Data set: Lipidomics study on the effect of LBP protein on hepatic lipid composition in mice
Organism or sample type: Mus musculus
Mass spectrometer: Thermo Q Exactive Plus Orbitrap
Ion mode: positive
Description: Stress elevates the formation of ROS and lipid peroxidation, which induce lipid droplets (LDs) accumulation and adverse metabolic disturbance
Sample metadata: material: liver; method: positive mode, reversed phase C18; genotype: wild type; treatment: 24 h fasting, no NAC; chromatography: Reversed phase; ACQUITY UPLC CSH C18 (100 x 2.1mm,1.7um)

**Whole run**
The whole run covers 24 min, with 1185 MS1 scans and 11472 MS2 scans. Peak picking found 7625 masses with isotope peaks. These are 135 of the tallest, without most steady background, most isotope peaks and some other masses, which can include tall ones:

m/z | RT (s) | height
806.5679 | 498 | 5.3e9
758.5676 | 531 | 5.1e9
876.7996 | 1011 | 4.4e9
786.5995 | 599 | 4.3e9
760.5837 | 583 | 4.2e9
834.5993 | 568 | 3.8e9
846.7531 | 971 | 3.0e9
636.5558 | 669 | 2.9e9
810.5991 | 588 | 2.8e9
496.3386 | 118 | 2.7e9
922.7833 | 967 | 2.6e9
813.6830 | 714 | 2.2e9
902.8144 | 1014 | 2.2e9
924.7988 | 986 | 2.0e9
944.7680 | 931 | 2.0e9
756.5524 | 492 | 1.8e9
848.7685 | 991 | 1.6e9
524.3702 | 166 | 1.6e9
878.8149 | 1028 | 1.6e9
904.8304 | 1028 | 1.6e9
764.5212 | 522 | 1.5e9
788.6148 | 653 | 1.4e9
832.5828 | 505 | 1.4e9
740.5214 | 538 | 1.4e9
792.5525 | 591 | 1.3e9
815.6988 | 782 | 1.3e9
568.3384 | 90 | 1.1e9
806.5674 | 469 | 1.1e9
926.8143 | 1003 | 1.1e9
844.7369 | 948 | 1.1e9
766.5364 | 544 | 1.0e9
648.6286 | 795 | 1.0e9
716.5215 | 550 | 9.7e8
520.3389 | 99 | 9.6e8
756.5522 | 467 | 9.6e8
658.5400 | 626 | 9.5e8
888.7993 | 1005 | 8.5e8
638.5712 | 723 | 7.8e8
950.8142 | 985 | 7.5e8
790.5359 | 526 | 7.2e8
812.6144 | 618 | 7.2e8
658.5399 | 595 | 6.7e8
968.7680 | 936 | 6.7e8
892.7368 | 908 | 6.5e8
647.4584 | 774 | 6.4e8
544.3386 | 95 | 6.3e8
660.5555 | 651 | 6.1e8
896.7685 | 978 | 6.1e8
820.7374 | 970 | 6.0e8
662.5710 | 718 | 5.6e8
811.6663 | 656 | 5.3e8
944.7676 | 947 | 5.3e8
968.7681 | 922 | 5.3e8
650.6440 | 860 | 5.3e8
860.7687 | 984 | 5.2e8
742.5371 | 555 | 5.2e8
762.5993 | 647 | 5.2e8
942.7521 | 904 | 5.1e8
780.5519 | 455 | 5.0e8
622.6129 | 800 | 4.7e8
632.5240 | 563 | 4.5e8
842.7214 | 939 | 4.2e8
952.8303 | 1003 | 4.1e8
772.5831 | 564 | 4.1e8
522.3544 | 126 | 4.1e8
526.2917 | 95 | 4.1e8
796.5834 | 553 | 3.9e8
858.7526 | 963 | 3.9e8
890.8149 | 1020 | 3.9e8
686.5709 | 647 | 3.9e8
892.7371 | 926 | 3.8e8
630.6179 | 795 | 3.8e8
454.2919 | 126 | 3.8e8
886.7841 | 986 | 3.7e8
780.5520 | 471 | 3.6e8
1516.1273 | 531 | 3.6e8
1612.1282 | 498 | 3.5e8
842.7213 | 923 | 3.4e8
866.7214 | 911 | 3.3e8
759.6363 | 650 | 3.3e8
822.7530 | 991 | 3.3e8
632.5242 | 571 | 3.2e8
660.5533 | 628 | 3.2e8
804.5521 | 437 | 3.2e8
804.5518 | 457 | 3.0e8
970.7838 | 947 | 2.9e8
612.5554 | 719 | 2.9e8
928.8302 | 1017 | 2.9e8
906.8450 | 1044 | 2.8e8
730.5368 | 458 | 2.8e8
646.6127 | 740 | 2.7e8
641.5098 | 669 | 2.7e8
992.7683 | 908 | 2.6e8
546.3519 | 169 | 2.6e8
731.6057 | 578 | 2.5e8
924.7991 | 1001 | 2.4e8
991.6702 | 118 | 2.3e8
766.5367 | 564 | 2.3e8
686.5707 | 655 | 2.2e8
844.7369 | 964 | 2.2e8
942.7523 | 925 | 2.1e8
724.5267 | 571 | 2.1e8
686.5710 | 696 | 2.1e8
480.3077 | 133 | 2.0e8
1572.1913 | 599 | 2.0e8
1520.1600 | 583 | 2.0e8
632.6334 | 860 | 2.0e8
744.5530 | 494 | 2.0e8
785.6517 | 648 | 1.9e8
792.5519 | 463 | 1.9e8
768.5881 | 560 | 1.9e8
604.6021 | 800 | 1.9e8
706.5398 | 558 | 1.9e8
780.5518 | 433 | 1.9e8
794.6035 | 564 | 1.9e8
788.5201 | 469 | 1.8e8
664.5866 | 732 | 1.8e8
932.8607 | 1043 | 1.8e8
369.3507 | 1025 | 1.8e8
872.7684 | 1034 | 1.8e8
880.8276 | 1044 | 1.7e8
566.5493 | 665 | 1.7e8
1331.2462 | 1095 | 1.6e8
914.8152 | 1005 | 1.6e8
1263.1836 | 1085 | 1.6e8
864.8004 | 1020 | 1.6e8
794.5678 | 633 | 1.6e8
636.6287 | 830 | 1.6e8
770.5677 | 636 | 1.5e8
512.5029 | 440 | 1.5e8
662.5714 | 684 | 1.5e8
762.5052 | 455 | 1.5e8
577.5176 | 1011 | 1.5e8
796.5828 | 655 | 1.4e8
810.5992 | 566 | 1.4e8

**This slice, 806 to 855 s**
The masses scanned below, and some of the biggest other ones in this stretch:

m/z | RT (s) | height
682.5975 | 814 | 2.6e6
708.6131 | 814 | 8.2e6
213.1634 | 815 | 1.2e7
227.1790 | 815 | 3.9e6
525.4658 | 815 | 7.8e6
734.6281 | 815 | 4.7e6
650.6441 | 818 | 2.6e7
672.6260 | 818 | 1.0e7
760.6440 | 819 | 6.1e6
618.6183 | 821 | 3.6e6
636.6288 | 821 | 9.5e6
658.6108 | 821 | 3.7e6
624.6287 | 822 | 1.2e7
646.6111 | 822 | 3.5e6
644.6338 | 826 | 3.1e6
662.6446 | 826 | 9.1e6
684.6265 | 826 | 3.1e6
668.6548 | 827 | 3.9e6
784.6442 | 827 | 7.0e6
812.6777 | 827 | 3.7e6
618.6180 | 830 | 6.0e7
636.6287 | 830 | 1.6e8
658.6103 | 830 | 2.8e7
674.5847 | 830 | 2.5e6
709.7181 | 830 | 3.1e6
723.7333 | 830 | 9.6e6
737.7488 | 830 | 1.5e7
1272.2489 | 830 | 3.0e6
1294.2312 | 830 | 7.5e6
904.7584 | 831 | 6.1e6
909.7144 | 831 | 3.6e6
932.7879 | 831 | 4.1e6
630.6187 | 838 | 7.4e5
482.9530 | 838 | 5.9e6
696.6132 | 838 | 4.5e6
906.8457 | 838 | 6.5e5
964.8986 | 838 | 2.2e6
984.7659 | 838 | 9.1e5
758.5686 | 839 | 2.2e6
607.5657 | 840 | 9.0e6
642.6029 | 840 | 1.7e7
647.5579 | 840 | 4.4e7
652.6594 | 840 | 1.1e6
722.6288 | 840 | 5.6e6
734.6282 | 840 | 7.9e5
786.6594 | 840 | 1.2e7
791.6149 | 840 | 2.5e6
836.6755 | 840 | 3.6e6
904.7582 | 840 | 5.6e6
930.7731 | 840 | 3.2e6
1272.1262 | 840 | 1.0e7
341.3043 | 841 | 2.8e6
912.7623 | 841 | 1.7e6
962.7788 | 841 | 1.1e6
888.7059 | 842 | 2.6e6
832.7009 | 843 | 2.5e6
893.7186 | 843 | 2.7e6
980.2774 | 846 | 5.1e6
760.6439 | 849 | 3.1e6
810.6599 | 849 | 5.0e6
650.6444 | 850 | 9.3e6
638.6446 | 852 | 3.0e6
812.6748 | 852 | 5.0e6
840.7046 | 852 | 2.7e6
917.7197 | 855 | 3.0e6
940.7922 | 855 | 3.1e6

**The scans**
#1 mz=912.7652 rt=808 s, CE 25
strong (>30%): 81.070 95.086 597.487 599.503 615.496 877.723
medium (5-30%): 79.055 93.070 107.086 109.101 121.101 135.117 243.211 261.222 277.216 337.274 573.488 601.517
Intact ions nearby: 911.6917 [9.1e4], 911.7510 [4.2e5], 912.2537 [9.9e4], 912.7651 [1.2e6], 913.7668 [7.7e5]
The ion is C57H102NO7+. Confidence 0.92. Class: Glycerolipids.
Peak formulas, by exact mass: 79.055 = C6H7+; 81.070 = C6H9+; 93.070 = C7H9+; 95.086 = C7H11+; 107.086 = C8H11+; 109.101 = C8H13+; 121.101 = C9H13+; 135.117 = C10H15+; 243.211 = C18H27+; 261.222 = C18H29O+; 277.216 = C18H29O2+; 337.274 = C21H37O3+; 573.488 = C37H65O4+; 597.487 = C39H65O4+; 599.503 = C39H67O4+

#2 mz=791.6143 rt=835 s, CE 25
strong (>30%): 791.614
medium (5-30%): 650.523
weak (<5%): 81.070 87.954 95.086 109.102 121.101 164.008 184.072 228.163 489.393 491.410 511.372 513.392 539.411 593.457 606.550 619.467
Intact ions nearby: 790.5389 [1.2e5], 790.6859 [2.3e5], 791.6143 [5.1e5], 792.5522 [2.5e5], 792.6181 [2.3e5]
Fragments with one fitting formula: 121.101 C9H13+, 109.102 C8H13+, 95.086 C7H11+, 81.070 C6H9+. No confident formula. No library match.

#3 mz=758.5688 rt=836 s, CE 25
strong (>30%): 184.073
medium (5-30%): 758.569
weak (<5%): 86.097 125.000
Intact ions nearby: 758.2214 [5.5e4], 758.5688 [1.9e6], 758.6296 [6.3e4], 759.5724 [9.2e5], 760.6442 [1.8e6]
[M+H]+ of PC 34:2, C42H80NO8P. Confidence 0.99.
Peak formulas, by exact mass: 184.073 = C5H15NO4P+; 758.569 = C42H81NO8P+ precursor

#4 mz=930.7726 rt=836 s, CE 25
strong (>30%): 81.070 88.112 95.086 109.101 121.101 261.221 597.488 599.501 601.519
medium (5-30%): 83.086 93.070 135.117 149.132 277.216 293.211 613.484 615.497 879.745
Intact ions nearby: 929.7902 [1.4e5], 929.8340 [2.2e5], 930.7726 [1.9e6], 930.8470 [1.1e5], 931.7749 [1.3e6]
Tentative composition C57H104NO8+. Confidence 0.80.
Peak formulas, by exact mass: 81.070 = C6H9+; 83.086 = C6H11+; 93.070 = C7H9+; 95.086 = C7H11+; 109.101 = C8H13+; 121.101 = C9H13+; 135.117 = C10H15+; 149.132 = C11H17+; 261.221 = C18H29O+; 277.216 = C18H29O2+; 293.211 = C18H29O3+; 597.488 = C39H65O4+; 601.519 = C39H69O4+; 613.484 = C39H65O5+; 615.497 = C39H67O5+

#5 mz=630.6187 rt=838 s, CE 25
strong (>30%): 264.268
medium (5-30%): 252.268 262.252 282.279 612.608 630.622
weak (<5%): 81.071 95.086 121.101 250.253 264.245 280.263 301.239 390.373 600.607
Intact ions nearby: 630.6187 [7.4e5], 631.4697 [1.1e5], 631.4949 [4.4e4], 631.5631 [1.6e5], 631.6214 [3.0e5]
Lipid: Cer 18:1;O2/24:1 (C42H81NO3, [M+H-H2O]+).
Peak formulas, by exact mass: 252.268 = C17H34N+; 262.252 = C18H32N+; 264.268 = C18H34N+; 282.279 = C18H36NO+; 612.608 = C42H78NO+ loss of H2O; 630.622 = C42H80NO2+ precursor

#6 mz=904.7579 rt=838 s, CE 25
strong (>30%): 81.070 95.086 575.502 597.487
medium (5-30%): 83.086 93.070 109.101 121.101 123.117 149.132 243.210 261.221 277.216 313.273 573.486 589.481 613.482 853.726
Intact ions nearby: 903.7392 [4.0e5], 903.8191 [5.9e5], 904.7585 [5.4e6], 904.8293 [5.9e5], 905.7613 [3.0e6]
Tentative composition C55H102NO8+.
Peak formulas, by exact mass: 81.070 = C6H9+; 83.086 = C6H11+; 93.070 = C7H9+; 95.086 = C7H11+; 109.101 = C8H13+; 121.101 = C9H13+; 123.117 = C9H15+; 149.132 = C11H17+; 243.210 = C18H27+; 261.221 = C18H29O+; 277.216 = C18H29O2+; 313.273 = C19H37O3+; 575.502 = C37H67O4+

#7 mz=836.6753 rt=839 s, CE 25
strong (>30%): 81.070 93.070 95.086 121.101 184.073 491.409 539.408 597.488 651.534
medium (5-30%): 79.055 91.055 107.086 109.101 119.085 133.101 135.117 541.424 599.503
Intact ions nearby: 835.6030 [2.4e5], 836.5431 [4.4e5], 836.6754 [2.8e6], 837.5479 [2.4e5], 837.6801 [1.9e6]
[M+NH4]+ of TG 50:8, C53H86O6 (rule-based lipid annotation).
Peak formulas, by exact mass: 79.055 = C6H7+; 81.070 = C6H9+; 91.055 = C7H7+; 93.070 = C7H9+; 95.086 = C7H11+; 107.086 = C8H11+; 109.101 = C8H13+; 119.085 = C9H11+; 121.101 = C9H13+; 133.101 = C10H13+; 135.117 = C10H15+; 491.409 = C31H55O4+; 539.408 = C35H55O4+; 541.424 = C35H57O4+; 597.488 = C39H65O4+; 599.503 = C39H67O4+; 651.534 = C43H71O4+

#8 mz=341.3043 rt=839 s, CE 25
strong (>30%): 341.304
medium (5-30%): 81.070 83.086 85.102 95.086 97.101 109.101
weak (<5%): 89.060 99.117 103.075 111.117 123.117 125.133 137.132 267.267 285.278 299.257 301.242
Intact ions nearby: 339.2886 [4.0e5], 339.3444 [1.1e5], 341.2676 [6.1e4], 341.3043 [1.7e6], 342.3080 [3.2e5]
[M+H-H2O]+ of MG 18:0, C21H42O4. Confidence 0.90.
Peak formulas, by exact mass: 81.070 = C6H9+; 83.086 = C6H11+; 85.102 = C6H13+; 95.086 = C7H11+; 97.101 = C7H13+; 99.117 = C7H15+; 103.075 = C5H11O2+; 109.101 = C8H13+; 111.117 = C8H15+; 123.117 = C9H15+; 125.133 = C9H17+; 137.132 = C10H17+; 341.304 = C21H41O3+ precursor

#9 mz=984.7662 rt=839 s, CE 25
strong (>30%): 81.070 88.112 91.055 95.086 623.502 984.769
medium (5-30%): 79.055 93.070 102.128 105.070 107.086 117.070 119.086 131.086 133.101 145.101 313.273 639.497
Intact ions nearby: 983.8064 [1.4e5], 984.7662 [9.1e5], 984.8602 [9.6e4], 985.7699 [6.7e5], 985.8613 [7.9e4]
Formula only (level 4): ion C63H102NO7+; adduct uncertain.
Peak formulas, by exact mass: 79.055 = C6H7+; 81.070 = C6H9+; 88.112 = C5H14N+; 91.055 = C7H7+; 93.070 = C7H9+; 95.086 = C7H11+; 102.128 = C6H16N+; 105.070 = C8H9+; 107.086 = C8H11+; 117.070 = C9H9+; 119.086 = C9H11+; 131.086 = C10H11+; 133.101 = C10H13+; 145.101 = C11H13+; 984.769 = C63H102NO7+ precursor

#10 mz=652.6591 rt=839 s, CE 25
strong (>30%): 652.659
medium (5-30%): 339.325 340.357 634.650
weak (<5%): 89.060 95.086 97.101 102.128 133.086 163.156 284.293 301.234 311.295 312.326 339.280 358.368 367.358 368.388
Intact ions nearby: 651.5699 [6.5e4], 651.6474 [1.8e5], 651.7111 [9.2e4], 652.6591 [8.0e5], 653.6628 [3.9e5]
C42H86NO3+; most likely C42H85NO3 as [M+H]+. No structure assigned. Confidence 0.96. Class: Sphingolipids.
Peak formulas, by exact mass: 95.086 = C7H11+; 97.101 = C7H13+; 102.128 = C6H16N+; 311.295 = C20H39O2+; 312.326 = C20H42NO+; 339.325 = C22H43O2+; 340.357 = C22H46NO+; 358.368 = C22H48NO2+; 367.358 = C24H47O2+; 368.388 = C24H50NO+; 634.650 = C42H84NO2+ loss of H2O; 652.659 = C42H86NO3+ precursor

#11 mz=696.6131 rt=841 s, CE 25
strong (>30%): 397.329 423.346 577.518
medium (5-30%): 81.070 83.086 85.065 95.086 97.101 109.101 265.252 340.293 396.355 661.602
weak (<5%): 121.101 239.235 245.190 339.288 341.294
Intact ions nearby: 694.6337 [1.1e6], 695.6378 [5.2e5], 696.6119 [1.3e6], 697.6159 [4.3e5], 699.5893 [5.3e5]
C42H82NO6+; most likely C42H78O6 as [M+NH4]+. No structure assigned. Confidence 0.96. Class: Glycerolipids.
Peak formulas, by exact mass: 81.070 = C6H9+; 83.086 = C6H11+; 85.065 = C5H9O+; 95.086 = C7H11+; 97.101 = C7H13+; 109.101 = C8H13+; 423.346 = C26H47O4+; 577.518 = C37H69O4+; 661.602 = C42H79NO4+•

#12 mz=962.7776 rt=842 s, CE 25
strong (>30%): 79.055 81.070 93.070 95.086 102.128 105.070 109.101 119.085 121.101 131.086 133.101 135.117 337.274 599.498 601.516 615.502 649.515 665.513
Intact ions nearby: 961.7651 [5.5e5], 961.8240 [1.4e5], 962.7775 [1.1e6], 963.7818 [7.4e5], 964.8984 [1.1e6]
Fragments with one fitting formula: 135.117 C10H15+, 133.101 C10H13+, 131.086 C10H11+, 121.101 C9H13+, 119.085 C9H11+, 109.101 C8H13+, 105.070 C8H9+, 102.128 C6H16N+, 95.086 C7H11+, 93.070 C7H9+, 81.070 C6H9+, 79.055 C6H7+. No confident formula. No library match.

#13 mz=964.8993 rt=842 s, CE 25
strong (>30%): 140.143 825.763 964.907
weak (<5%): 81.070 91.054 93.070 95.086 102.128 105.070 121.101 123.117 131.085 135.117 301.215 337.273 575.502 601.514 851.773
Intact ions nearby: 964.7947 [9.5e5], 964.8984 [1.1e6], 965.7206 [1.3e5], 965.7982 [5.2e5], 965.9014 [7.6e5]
Fragments with one fitting formula: 140.143 C9H18N+, 102.128 C6H16N+, 95.086 C7H11+, 81.070 C6H9+. No confident formula. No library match.

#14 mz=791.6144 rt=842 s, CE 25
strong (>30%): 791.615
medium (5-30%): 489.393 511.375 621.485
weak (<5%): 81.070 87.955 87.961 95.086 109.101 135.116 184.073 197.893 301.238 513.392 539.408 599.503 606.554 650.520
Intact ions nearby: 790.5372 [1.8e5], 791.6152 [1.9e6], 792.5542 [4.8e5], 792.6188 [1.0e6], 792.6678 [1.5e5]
Tentative composition C49H84NaO6+.
Peak formulas, by exact mass: 81.070 = C6H9+; 95.086 = C7H11+; 109.101 = C8H13+; 135.116 = C10H15+; 301.238 = C17H33O4+; 511.375 = C31H52NaO4+; 513.392 = C31H54NaO4+; 539.408 = C33H56NaO4+; 621.485 = C39H66NaO4+; 791.615 = C49H84NaO6+ precursor

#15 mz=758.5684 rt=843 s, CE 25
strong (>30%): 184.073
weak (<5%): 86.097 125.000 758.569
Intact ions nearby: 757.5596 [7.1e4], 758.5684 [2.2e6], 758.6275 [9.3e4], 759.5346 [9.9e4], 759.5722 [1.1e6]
[M+H]+ of PC 34:2, C42H80NO8P. Confidence 0.99.
Peak formulas, by exact mass: 184.073 = C5H15NO4P+; 758.569 = C42H81NO8P+ precursor

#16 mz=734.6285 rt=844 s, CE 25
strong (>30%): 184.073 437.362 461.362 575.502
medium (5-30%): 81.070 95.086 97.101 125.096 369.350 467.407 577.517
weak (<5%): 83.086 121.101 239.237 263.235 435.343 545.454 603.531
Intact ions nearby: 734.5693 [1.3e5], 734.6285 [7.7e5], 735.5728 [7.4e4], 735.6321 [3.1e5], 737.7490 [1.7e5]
Level 3: TG 42:3 | C45H80O6 | [M+NH4]+. Sum composition; the individual chains are not resolved.
Peak formulas, by exact mass: 81.070 = C6H9+; 83.086 = C6H11+; 95.086 = C7H11+; 97.101 = C7H13+; 121.101 = C9H13+; 125.096 = C8H13O+; 239.237 = C16H31O+; 437.362 = C27H49O4+; 461.362 = C29H49O4+; 575.502 = C37H67O4+

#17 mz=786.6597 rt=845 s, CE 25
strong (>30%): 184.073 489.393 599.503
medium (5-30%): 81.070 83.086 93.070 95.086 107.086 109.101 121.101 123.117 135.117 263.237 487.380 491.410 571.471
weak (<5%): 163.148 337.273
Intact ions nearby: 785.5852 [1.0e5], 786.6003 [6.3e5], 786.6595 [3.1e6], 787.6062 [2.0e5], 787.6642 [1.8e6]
Lipid: TG 46:5 (C49H84O6, [M+NH4]+).
Peak formulas, by exact mass: 81.070 = C6H9+; 83.086 = C6H11+; 93.070 = C7H9+; 95.086 = C7H11+; 107.086 = C8H11+; 109.101 = C8H13+; 121.101 = C9H13+; 123.117 = C9H15+; 135.117 = C10H15+; 163.148 = C12H19+; 263.237 = C18H31O+; 487.380 = C31H51O4+; 489.393 = C31H53O4+; 491.410 = C31H55O4+; 571.471 = C37H63O4+; 599.503 = C39H67O4+

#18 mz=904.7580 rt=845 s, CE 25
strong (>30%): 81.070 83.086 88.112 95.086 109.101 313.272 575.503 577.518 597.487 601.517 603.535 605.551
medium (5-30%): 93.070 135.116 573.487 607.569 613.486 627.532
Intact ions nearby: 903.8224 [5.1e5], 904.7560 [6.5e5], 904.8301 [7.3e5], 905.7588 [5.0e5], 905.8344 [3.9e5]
Tentative composition C55H102NO8+. Confidence 0.87. Class: Glycerolipids. The spectrum may be mixed.
Peak formulas, by exact mass: 81.070 = C6H9+; 83.086 = C6H11+; 93.070 = C7H9+; 95.086 = C7H11+; 109.101 = C8H13+; 135.116 = C10H15+; 573.487 = C37H65O4+; 575.503 = C37H67O4+; 577.518 = C37H69O4+; 603.535 = C39H71O4+; 605.551 = C39H73O4+; 607.569 = C39H75O4+

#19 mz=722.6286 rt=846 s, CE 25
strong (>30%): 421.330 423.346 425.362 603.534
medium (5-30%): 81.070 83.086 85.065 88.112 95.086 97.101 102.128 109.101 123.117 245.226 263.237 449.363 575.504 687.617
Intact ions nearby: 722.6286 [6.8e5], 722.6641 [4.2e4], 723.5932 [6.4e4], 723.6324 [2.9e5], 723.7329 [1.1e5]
The ion is C44H84NO6+. Confidence 0.93. Class: Glycerolipids. A better scan would help confirm this.
Peak formulas, by exact mass: 81.070 = C6H9+; 83.086 = C6H11+; 85.065 = C5H9O+; 95.086 = C7H11+; 97.101 = C7H13+; 109.101 = C8H13+; 123.117 = C9H15+; 245.226 = C18H29+; 263.237 = C18H31O+; 423.346 = C26H47O4+; 425.362 = C26H49O4+; 449.363 = C28H49O4+; 575.504 = C37H67O4+; 603.534 = C39H71O4+

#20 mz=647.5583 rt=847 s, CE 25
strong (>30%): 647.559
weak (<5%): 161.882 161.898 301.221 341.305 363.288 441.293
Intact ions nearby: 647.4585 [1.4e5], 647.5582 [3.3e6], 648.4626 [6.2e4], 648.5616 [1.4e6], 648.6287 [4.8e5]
Tentative composition C39H76NaO5+.

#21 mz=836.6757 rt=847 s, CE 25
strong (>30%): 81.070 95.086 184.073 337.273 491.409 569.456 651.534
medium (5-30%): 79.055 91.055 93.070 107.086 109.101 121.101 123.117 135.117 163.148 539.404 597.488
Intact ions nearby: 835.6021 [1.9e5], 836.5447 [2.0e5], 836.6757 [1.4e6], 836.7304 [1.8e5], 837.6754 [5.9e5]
Fragments with one fitting formula: 163.148 C12H19+, 135.117 C10H15+, 123.117 C9H15+, 121.101 C9H13+, 109.101 C8H13+, 107.086 C8H11+, 95.086 C7H11+, 93.070 C7H9+, 91.055 C7H7+, 81.070 C6H9+, 79.055 C6H7+. Possible markers: 91.055 (benzyl or tropylium). No confident formula. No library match.

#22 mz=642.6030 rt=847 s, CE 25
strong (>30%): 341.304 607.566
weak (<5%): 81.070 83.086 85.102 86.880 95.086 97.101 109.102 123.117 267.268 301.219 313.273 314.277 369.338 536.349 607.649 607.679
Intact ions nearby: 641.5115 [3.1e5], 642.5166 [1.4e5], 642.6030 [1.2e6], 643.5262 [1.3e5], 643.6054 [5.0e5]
Comes out with scan 20, and together they fit one molecule, C39H76O5, as [M+Na]+ there and [M+NH4]+ here. Fragments are those of a diacylglycerol. Mass fits DG 18:0_18:0, C39H76O5, as [M+NH4]+.
Peak formulas, by exact mass: 85.102 = C6H13+; 95.086 = C7H11+; 97.101 = C7H13+; 267.268 = C18H35O+; 341.304 = C21H41O3+; 607.566 = C39H75O4+ loss of H2O + NH3

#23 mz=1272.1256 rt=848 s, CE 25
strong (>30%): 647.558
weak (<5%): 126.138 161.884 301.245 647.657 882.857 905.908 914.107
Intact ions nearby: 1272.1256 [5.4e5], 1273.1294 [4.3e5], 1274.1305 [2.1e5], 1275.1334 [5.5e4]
Elutes with scan 22, and the two masses fit one molecule, C39H76O5, as [M+NH4]+ there and [2M+Na]+ here. The ion is then C78H152NaO10+.

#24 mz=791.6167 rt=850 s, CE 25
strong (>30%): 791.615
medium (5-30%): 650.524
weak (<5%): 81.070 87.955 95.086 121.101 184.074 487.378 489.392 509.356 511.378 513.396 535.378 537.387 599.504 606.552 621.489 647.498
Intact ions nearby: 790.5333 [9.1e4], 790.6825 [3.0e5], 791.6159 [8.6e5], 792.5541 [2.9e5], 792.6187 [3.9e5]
Elutes with scan 17, and together they fit one molecule, C49H84O6, as [M+NH4]+ there and [M+Na]+ here. Going by this scan only: Fragments with one fitting formula: 121.101 C9H13+, 95.086 C7H11+, 81.070 C6H9+. No confident formula. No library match.

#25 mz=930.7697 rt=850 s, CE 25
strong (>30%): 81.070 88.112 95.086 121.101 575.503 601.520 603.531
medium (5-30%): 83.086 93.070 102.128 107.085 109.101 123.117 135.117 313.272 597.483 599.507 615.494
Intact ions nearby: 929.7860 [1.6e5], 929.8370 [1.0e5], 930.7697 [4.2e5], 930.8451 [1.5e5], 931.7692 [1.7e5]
Tentative composition C57H102NO8+. What was isolated is the M+2 isotope of that ion. Confidence 0.61.

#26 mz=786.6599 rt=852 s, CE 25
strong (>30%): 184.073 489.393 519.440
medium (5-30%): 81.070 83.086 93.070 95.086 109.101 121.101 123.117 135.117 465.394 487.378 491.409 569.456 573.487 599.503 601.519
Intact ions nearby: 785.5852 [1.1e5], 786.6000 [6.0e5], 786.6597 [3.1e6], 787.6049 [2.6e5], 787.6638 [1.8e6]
triacylglycerol; TG 46:5; C49H84O6; [M+NH4]+.
Peak formulas, by exact mass: 81.070 = C6H9+; 83.086 = C6H11+; 93.070 = C7H9+; 95.086 = C7H11+; 109.101 = C8H13+; 121.101 = C9H13+; 123.117 = C9H15+; 135.117 = C10H15+; 465.394 = C29H53O4+; 487.378 = C31H51O4+; 489.393 = C31H53O4+; 491.409 = C31H55O4+; 519.440 = C33H59O4+; 569.456 = C37H61O4+; 573.487 = C37H65O4+; 599.503 = C39H67O4+; 601.519 = C39H69O4+

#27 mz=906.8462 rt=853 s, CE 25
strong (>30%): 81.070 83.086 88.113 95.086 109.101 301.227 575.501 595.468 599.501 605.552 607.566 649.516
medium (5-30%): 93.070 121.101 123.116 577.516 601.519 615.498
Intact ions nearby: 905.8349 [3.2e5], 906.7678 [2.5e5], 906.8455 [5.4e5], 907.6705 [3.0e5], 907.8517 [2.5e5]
Tentative composition C57H112NO6+. Confidence 0.90. Class: Glycerolipids.
Peak formulas, by exact mass: 81.070 = C6H9+; 83.086 = C6H11+; 93.070 = C7H9+; 95.086 = C7H11+; 109.101 = C8H13+; 121.101 = C9H13+; 123.116 = C9H15+; 605.552 = C39H73O4+; 607.566 = C39H75O4+

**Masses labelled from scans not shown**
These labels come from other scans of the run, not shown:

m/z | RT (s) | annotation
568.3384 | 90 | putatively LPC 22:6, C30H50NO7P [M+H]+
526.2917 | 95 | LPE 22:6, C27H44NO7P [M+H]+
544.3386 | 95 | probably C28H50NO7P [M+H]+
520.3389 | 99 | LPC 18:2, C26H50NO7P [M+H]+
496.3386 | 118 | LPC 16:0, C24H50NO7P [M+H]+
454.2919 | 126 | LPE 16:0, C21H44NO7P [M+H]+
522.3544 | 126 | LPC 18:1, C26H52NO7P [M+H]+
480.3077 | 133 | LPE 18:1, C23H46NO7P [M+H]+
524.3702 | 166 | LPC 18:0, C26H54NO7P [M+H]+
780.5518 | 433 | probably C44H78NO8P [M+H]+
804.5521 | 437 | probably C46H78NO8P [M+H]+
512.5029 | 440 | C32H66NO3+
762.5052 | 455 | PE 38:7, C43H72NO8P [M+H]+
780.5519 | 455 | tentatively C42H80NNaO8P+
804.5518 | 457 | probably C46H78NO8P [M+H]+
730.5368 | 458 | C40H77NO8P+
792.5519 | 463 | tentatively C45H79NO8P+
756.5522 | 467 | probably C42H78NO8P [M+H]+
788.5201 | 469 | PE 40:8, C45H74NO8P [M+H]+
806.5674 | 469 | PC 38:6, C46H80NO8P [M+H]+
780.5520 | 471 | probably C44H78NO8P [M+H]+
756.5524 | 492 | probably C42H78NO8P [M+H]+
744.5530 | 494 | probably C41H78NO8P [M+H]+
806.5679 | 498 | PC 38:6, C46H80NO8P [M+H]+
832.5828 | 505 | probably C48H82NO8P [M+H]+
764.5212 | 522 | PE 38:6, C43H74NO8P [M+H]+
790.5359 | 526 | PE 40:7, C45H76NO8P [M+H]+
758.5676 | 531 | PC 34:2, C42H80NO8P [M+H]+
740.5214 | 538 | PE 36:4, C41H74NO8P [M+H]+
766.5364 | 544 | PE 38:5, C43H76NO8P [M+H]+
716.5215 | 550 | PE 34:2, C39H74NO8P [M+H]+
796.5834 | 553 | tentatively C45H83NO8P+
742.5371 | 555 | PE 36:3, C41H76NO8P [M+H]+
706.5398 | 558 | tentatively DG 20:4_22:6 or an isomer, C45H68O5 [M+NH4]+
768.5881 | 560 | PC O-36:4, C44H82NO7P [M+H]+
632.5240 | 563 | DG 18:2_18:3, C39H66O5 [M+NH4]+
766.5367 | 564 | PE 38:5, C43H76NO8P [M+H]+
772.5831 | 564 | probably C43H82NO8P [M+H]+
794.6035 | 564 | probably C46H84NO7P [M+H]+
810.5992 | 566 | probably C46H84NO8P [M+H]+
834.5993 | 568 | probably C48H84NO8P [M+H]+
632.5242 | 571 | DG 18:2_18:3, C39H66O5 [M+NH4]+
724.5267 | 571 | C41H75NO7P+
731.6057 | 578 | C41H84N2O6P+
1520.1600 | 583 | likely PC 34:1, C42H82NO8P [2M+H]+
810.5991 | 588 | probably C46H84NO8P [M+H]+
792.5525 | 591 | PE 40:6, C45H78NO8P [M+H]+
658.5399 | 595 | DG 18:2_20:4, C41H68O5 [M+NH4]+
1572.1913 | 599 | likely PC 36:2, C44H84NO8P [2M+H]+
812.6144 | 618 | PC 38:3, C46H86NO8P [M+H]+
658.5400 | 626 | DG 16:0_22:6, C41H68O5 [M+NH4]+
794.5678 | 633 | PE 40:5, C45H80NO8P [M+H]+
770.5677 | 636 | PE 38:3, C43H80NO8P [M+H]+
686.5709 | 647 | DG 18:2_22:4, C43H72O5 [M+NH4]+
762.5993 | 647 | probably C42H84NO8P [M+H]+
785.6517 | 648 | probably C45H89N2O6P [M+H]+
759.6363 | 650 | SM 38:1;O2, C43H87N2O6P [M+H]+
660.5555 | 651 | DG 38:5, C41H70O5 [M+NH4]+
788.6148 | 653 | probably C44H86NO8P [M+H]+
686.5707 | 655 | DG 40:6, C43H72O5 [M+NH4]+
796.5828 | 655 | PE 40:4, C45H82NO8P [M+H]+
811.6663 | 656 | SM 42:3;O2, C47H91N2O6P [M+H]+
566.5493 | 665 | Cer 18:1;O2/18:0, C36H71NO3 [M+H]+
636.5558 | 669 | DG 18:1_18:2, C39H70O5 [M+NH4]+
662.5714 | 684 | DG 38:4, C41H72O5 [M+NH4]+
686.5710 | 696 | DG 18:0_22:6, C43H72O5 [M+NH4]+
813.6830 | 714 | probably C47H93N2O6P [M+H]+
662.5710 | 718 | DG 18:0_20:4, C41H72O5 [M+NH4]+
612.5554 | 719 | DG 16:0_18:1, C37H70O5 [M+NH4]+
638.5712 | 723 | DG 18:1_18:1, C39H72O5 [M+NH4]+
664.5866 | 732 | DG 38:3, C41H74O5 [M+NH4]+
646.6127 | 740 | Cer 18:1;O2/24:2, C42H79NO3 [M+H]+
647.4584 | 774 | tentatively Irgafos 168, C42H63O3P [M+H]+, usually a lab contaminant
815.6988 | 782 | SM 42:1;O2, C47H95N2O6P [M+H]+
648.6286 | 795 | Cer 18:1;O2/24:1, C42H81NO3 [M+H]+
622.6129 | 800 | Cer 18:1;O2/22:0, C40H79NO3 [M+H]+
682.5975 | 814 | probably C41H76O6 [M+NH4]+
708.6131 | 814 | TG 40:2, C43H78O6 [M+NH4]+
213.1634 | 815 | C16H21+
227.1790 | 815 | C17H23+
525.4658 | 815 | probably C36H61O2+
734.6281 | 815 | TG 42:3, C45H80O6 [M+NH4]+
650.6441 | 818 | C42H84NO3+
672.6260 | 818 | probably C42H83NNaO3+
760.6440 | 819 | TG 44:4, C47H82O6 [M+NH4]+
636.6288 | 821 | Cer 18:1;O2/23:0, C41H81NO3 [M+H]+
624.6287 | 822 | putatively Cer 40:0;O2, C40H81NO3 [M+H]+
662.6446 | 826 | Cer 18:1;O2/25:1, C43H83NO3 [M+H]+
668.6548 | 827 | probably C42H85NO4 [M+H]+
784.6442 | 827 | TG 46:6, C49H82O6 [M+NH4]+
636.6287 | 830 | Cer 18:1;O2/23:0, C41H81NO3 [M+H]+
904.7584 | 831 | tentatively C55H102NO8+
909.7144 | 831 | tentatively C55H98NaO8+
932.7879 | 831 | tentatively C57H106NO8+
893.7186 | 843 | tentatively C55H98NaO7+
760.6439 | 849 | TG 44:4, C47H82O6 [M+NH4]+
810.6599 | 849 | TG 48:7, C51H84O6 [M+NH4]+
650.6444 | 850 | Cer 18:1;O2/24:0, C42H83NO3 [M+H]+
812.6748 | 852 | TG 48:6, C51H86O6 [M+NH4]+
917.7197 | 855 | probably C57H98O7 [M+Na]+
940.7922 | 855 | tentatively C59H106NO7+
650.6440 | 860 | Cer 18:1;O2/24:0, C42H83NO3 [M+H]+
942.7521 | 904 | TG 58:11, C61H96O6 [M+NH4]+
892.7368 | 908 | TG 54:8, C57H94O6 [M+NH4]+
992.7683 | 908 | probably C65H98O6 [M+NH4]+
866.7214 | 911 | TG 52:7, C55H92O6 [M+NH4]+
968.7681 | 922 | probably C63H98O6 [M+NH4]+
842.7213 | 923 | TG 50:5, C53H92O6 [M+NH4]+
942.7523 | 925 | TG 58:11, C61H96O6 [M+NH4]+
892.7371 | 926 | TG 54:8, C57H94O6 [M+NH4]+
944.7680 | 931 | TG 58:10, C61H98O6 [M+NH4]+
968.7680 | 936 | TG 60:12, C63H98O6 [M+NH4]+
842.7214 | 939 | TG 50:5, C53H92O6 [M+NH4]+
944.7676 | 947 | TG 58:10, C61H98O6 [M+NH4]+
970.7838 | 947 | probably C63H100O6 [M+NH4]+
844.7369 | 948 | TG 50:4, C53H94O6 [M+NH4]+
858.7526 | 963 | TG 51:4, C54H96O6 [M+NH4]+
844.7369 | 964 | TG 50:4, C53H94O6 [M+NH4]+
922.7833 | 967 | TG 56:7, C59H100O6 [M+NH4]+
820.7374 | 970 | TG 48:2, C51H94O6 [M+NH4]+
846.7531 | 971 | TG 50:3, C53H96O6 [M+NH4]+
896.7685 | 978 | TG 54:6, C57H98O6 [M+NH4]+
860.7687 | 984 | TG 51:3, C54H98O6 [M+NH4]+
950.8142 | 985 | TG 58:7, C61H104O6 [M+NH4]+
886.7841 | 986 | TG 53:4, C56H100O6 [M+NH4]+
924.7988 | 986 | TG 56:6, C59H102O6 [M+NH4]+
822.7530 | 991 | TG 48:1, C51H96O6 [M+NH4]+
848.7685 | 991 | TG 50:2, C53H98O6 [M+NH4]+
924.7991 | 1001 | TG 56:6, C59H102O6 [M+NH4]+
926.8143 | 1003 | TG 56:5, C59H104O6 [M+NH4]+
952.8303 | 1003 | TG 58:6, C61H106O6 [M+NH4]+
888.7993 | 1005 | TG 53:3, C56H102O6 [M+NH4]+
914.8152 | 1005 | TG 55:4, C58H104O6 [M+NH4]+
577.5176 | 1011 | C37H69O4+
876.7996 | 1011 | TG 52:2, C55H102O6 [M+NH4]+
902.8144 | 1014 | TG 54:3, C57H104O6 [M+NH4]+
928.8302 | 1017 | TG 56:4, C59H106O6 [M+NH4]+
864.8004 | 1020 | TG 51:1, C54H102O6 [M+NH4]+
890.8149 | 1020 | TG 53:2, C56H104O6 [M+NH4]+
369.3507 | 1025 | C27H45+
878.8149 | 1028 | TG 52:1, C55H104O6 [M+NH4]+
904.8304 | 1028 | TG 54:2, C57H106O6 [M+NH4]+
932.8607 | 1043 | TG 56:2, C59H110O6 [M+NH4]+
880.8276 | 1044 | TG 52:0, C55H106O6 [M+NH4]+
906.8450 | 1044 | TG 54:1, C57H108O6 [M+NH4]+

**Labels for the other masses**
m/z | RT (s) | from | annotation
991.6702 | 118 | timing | probably [2M+H]+ of the molecule that gives 496.3386 (LPC 16:0)
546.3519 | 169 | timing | probably [M+Na]+ of the molecule that gives 524.3702 (LPC 18:0)
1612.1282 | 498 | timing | probably [2M+H]+ of the molecule that gives 806.5679 (PC 38:6)
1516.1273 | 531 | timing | probably [2M+H]+ of the molecule that gives 758.5676 (PC 34:2)
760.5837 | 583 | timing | probably [M+H]+ of the molecule that gives 1520.1600 (likely PC 34:1)
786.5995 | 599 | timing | probably [M+H]+ of the molecule that gives 1572.1913 (likely PC 36:2)
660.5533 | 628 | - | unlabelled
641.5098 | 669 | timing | probably [M+Na]+ of the molecule that gives 636.5558 (DG 18:1_18:2)
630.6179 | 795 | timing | probably [M+H-H2O]+ of the molecule that gives 648.6286 (Cer 18:1;O2/24:1)
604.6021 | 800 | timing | probably [M+H-H2O]+ of the molecule that gives 622.6129 (Cer 18:1;O2/22:0)
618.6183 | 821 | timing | probably [M+H-H2O]+ of the molecule that gives 636.6288 (Cer 18:1;O2/23:0)
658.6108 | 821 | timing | probably [M+Na]+ of the molecule that gives 636.6288 (Cer 18:1;O2/23:0)
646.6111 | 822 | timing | probably [M+Na]+ of the molecule that gives 624.6287 (putatively Cer 40:0;O2)
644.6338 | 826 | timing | probably [M+H-H2O]+ of the molecule that gives 662.6446 (Cer 18:1;O2/25:1)
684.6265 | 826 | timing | probably [M+Na]+ of the molecule that gives 662.6446 (Cer 18:1;O2/25:1)
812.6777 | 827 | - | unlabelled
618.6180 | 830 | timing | probably [M+H-H2O]+ of the molecule that gives 636.6287 (Cer 18:1;O2/23:0)
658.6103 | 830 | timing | probably [M+Na]+ of the molecule that gives 636.6287 (Cer 18:1;O2/23:0)
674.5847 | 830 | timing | probably [M+K]+ of the molecule that gives 636.6287 (Cer 18:1;O2/23:0)
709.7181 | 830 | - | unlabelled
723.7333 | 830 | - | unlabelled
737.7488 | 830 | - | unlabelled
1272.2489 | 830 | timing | probably [2M+H]+ of the molecule that gives 636.6287 (Cer 18:1;O2/23:0)
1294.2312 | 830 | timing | probably [2M+Na]+ of the molecule that gives 636.6287 (Cer 18:1;O2/23:0)
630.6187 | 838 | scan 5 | Cer 18:1;O2/24:1, C42H81NO3 [M+H-H2O]+
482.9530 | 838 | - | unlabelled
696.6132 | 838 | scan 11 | probably C42H78O6 [M+NH4]+
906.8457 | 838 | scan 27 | tentatively C57H112NO6+
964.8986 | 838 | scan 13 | unlabelled
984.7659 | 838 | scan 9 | C63H102NO7+
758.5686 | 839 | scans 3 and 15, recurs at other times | PC 34:2, C42H80NO8P [M+H]+ (perhaps background, or a peak's tail)
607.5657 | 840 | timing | probably [M+H-H2O]+ of the molecule that gives 642.6029 (DG 18:0_18:0)
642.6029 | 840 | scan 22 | DG 18:0_18:0, C39H76O5 [M+NH4]+
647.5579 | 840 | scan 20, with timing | probably [M+Na]+ of the molecule that gives 642.6029 (DG 18:0_18:0)
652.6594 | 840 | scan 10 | probably C42H85NO3 [M+H]+
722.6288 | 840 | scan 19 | probably C44H84NO6+
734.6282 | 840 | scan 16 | TG 42:3, C45H80O6 [M+NH4]+
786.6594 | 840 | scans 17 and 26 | TG 46:5, C49H84O6 [M+NH4]+
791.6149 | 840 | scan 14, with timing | probably [M+Na]+ of the molecule that gives 786.6594 (TG 46:5)
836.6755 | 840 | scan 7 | TG 50:8, C53H86O6 [M+NH4]+
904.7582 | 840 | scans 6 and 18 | tentatively C55H102NO8+
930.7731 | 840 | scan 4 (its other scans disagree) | tentatively C57H104NO8+
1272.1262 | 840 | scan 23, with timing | probably [2M+Na]+ of the molecule that gives 642.6029 (DG 18:0_18:0)
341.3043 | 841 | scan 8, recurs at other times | MG 18:0, C21H42O4 [M+H-H2O]+ (perhaps background, or a peak's tail)
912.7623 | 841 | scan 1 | C57H102NO7+
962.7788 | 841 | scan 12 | unlabelled
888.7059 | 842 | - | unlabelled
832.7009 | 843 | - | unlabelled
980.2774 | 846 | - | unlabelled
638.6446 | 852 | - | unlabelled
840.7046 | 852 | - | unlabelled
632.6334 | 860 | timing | probably [M+H-H2O]+ of the molecule that gives 650.6440 (Cer 18:1;O2/24:0)
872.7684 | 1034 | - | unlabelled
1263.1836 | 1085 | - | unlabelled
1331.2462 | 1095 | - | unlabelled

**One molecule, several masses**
- At 118 s, 2 masses probably come from one molecule, LPC 16:0 (C24H50NO7P): 496.3386 [M+H]+ and 991.6702 [2M+H]+.
- At 166 s, 2 masses probably come from one molecule, LPC 18:0 (C26H54NO7P): 524.3702 [M+H]+ and 546.3519 [M+Na]+.
- At 498 s, 2 masses probably come from one molecule, PC 38:6 (C46H80NO8P): 806.5679 [M+H]+ and 1612.1282 [2M+H]+.
- At 531 s, 2 masses probably come from one molecule, PC 34:2 (C42H80NO8P): 758.5676 [M+H]+ and 1516.1273 [2M+H]+.
- At 583 s, 2 masses probably come from one molecule, likely PC 34:1 (C42H82NO8P): 1520.1600 [2M+H]+ and 760.5837 [M+H]+.
- At 599 s, 2 masses probably come from one molecule, likely PC 36:2 (C44H84NO8P): 1572.1913 [2M+H]+ and 786.5995 [M+H]+.
- At 669 s, 2 masses probably come from one molecule, DG 18:1_18:2 (C39H70O5): 636.5558 [M+NH4]+ and 641.5098 [M+Na]+.
- At 795 s, 2 masses probably come from one molecule, Cer 18:1;O2/24:1 (C42H81NO3): 648.6286 [M+H]+ and 630.6179 [M+H-H2O]+.
- At 800 s, 2 masses probably come from one molecule, Cer 18:1;O2/22:0 (C40H79NO3): 622.6129 [M+H]+ and 604.6021 [M+H-H2O]+.
- At 821 s, 3 masses probably come from one molecule, Cer 18:1;O2/23:0 (C41H81NO3): 636.6288 [M+H]+, 658.6108 [M+Na]+ and 618.6183 [M+H-H2O]+.
- At 822 s, 2 masses probably come from one molecule, putatively Cer 40:0;O2 (C40H81NO3): 624.6287 [M+H]+ and 646.6111 [M+Na]+.
- At 826 s, 3 masses probably come from one molecule, Cer 18:1;O2/25:1 (C43H83NO3): 662.6446 [M+H]+, 684.6265 [M+Na]+ and 644.6338 [M+H-H2O]+.
- At 830 s, 6 masses probably come from one molecule, Cer 18:1;O2/23:0 (C41H81NO3): 636.6287 [M+H]+, 658.6103 [M+Na]+, 674.5847 [M+K]+, 618.6180 [M+H-H2O]+, 1272.2489 [2M+H]+ and 1294.2312 [2M+Na]+.
- At 840 s, 4 masses probably come from one molecule, DG 18:0_18:0 (C39H76O5): 642.6029 [M+NH4]+, 647.5579 [M+Na]+, 607.5657 [M+H-H2O]+ and 1272.1262 [2M+Na]+.
- At 840 s, 2 masses probably come from one molecule, TG 46:5 (C49H84O6): 786.6594 [M+NH4]+ and 791.6149 [M+Na]+.
- At 860 s, 2 masses probably come from one molecule, Cer 18:1;O2/24:0 (C42H83NO3): 650.6440 [M+H]+ and 632.6334 [M+H-H2O]+.